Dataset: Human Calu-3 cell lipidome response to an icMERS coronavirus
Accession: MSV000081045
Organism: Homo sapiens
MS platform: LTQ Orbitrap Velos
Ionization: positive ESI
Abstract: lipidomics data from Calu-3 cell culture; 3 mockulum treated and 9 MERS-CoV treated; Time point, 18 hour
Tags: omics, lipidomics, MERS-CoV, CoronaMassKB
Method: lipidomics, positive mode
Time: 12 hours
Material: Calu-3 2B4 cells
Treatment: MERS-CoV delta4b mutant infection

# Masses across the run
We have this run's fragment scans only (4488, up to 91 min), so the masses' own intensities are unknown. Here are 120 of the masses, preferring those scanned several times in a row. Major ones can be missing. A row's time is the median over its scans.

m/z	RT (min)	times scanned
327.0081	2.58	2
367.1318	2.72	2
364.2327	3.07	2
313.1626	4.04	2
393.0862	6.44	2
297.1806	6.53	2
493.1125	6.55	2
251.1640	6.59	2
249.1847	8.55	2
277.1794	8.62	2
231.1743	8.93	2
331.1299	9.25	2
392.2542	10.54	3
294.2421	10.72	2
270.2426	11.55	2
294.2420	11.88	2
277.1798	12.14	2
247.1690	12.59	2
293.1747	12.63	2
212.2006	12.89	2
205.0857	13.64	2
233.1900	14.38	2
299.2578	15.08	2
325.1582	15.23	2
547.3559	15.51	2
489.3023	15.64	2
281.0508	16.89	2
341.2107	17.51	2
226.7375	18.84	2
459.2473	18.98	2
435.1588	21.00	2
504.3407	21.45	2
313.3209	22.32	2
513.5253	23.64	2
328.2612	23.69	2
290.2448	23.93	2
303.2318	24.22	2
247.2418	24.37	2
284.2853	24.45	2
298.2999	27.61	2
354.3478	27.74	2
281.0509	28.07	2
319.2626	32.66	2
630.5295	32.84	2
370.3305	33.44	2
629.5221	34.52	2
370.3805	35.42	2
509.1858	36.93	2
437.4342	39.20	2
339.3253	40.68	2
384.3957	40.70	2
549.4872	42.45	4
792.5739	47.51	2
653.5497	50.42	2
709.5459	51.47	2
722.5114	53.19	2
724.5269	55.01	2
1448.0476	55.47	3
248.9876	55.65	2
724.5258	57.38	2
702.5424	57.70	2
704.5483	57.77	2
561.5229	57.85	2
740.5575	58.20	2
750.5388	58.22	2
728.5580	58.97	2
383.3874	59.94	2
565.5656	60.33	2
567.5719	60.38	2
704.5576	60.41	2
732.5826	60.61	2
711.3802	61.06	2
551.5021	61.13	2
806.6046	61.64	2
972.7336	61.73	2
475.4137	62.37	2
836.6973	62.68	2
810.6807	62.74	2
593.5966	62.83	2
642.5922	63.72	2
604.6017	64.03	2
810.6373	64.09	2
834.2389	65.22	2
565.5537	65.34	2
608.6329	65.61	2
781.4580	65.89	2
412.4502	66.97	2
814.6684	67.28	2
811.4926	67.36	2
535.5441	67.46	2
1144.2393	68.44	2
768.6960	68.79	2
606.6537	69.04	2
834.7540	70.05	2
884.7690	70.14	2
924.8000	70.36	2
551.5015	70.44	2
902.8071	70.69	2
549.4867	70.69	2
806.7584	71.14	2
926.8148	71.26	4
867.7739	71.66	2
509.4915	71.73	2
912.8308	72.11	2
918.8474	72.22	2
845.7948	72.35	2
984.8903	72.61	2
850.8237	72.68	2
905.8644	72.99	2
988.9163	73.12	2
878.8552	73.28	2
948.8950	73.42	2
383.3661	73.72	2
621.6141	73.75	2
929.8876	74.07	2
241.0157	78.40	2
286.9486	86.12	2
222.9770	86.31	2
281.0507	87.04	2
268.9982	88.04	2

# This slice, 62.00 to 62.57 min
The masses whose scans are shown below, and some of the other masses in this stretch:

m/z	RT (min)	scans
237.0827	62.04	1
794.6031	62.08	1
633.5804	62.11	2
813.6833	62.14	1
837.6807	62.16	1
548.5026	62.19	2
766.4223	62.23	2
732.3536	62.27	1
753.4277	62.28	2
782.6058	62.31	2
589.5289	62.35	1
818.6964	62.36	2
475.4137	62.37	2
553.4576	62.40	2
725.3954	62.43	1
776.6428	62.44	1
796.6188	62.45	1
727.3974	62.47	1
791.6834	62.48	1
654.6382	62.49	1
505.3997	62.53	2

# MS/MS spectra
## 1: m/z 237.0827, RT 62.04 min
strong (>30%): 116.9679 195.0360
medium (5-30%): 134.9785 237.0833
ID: Likely inorganic or metal-containing ion.

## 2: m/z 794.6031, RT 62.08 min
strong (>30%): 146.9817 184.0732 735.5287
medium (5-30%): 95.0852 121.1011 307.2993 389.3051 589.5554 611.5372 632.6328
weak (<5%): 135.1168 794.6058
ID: Composition C44H86NNaO7P+; not identified further. Likely class: Glycerophospholipids.
Peak assignments:
95.0852 = C7H11+
121.1011 = C9H13+
135.1168 = C10H15+
146.9817 = C2H5NaO4P+
307.2993 = C21H39O+
389.3051 = C25H41O3+
735.5287 = C41H77NaO7P+ (loss of C3H9N)
794.6058 = C44H86NNaO7P+ precursor

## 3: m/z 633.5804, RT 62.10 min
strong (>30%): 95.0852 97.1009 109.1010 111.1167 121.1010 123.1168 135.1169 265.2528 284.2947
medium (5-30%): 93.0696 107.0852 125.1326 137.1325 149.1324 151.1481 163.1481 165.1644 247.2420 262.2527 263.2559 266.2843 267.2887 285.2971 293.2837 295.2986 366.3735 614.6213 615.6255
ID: Best ion formula, uncertain: C41H77O4+.
Peak assignments:
93.0696 = C7H9+
95.0852 = C7H11+
97.1009 = C7H13+
107.0852 = C8H11+
109.1010 = C8H13+
111.1167 = C8H15+
121.1010 = C9H13+
123.1168 = C9H15+
125.1326 = C9H17+
135.1169 = C10H15+
137.1325 = C10H17+
149.1324 = C11H17+
151.1481 = C11H19+
163.1481 = C12H19+
165.1644 = C12H21+
247.2420 = C18H31+
265.2528 = C18H33O+
293.2837 = C20H37O+
295.2986 = C20H39O+

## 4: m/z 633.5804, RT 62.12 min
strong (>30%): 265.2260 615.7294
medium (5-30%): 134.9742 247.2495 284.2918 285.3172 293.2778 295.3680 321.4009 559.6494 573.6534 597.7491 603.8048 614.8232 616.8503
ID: Best ion formula, uncertain: C41H77O4+. This scan alone may not settle the call.

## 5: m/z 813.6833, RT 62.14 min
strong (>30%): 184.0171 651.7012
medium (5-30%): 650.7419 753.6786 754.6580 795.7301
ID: Best ion formula, uncertain: C47H94N2O6P+. This scan alone may not settle the call.

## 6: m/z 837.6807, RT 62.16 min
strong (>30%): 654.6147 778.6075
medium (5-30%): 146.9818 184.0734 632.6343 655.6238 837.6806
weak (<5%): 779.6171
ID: Likely the lipid SM 42:1;O2 (C47H95N2O6P, [M+Na]+).
Peak assignments:
146.9818 = C2H5NaO4P+
632.6343 = C42H82NO2+
654.6147 = C42H81NNaO2+ (loss of C5H14NO4P)
778.6075 = C44H86NNaO6P+ (loss of C3H9N)
837.6806 = C47H95N2NaO6P+ precursor

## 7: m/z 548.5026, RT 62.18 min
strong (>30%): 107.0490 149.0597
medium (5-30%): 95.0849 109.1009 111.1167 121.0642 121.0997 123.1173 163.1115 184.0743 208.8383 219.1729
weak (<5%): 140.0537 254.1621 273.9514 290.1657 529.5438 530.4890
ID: Best ion formula, uncertain: C35H66NO3+. This scan alone may not settle the call.
Candidates for C35H62O3 [M+NH4]+, with the chance of each:
0.12 Irganox 1076, CCCCCCCCCCCCCCCCCCOC(=O)CCc1cc(C(C)(C)C)c(O)c(C(C)(C)C)c1
0.05 hexacosyl 3-(4-hydroxyphenyl)propanoate, CCCCCCCCCCCCCCCCCCCCCCCCCCOC(=O)CCc1ccc(O)cc1
0.83 not listed
Peak assignments:
95.0849 = C7H11+
107.0490 = C7H7O+
109.1009 = C8H13+
111.1167 = C8H15+
121.0642 = C8H9O+
123.1173 = C9H15+
149.0597 = C9H9O2+
163.1115 = C11H15O+

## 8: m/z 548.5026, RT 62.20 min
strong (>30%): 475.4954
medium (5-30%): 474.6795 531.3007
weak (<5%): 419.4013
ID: Composition C35H66NO3+; not identified further. This scan alone may not settle the call.

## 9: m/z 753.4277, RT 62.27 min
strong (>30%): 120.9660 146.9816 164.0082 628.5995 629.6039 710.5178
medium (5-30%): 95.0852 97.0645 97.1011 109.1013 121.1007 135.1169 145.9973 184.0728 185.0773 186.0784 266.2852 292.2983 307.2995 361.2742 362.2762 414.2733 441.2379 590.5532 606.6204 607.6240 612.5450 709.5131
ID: Fragments with one fitting formula: 135.1169 C10H15+, 121.1007 C9H13+, 109.1013 C8H13+, 97.1011 C7H13+, 95.0852 C7H11+. No confident formula. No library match.

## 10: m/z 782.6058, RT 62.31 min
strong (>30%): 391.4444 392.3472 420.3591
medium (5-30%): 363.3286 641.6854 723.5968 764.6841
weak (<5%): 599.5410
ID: Best ion formula, uncertain: C45H85NO7P+.

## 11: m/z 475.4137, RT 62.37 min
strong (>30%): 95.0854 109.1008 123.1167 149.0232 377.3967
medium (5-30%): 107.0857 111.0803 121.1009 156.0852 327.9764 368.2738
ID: Best ion formula, uncertain: C31H55O3+. This scan alone may not settle the call.
Peak assignments:
95.0854 = C7H11+
107.0857 = C8H11+
109.1008 = C8H13+
111.0803 = C7H11O+
121.1009 = C9H13+
123.1167 = C9H15+

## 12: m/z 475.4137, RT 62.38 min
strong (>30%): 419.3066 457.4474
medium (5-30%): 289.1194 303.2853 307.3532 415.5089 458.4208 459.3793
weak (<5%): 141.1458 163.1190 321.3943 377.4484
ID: Best ion formula, uncertain: C31H55O3+. This scan alone may not settle the call. Some main peaks are unassigned, so the spectrum may be mixed.

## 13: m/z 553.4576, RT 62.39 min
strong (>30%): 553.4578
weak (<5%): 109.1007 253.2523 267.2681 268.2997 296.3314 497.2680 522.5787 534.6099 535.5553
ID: Best ion formula, uncertain: C35H62NaO3+. Another ion of the same compound would help confirm this.

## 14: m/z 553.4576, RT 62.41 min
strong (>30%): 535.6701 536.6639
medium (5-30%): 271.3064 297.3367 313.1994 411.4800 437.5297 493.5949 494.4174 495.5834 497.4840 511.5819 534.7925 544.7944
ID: Best ion formula, uncertain: C35H62NaO3+. Another ion of the same compound would help confirm this.

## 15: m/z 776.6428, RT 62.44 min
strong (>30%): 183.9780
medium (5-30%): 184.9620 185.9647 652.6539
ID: Best ion formula, uncertain: C44H89NO7P+. The selected precursor is its M+2 isotope peak.

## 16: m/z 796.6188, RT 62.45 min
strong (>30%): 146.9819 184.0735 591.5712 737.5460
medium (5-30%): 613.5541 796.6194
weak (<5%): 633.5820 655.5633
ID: Best ion formula, uncertain: C44H88NNaO7P+. Likely class: Glycerophospholipids.
Peak assignments:
146.9819 = C2H5NaO4P+
591.5712 = C39H75O3+
633.5820 = C41H77O4+
737.5460 = C41H79NaO7P+ (loss of C3H9N)
796.6194 = C44H88NNaO7P+ precursor

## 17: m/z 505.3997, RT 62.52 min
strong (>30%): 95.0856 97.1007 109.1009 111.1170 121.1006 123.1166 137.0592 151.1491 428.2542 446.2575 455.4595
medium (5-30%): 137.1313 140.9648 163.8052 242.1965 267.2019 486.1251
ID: Best ion formula, uncertain: C30H53N2O4+. This scan alone may not settle the call.
Peak assignments:
95.0856 = C7H11+
97.1007 = C7H13+
109.1009 = C8H13+
111.1170 = C8H15+
121.1006 = C9H13+
123.1166 = C9H15+
137.0592 = C8H9O2+
151.1491 = C11H19+

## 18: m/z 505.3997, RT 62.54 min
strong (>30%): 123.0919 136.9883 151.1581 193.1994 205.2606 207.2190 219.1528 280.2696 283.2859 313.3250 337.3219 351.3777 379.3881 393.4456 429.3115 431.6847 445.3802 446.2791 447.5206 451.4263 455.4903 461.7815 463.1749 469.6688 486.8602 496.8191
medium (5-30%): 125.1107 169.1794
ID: Best ion formula, uncertain: C30H53N2O4+. This scan alone may not settle the call.

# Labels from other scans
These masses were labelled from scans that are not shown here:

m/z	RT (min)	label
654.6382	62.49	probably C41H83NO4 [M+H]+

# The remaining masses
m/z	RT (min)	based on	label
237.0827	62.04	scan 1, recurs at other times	probably an inorganic or metal-containing ion (perhaps background, or a peak's tail)
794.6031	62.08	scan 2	C44H86NNaO7P+
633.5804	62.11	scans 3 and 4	tentatively C41H77O4+
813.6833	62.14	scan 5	tentatively C47H94N2O6P+
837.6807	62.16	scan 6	likely SM 42:1;O2, C47H95N2O6P [M+Na]+
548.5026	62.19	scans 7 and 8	tentatively C35H66NO3+
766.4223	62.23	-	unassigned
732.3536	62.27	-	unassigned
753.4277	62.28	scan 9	unassigned
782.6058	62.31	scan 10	tentatively C45H85NO7P+
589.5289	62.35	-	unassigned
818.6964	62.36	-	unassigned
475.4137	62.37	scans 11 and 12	tentatively C31H55O3+
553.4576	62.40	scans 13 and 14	tentatively C35H62NaO3+
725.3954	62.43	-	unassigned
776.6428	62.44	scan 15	perhaps an isotope peak of C44H89NO7P+
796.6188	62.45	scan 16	tentatively C44H88NNaO7P+
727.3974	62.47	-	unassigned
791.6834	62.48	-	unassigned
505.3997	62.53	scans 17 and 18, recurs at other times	tentatively C30H53N2O4+ (perhaps background, or a peak's tail)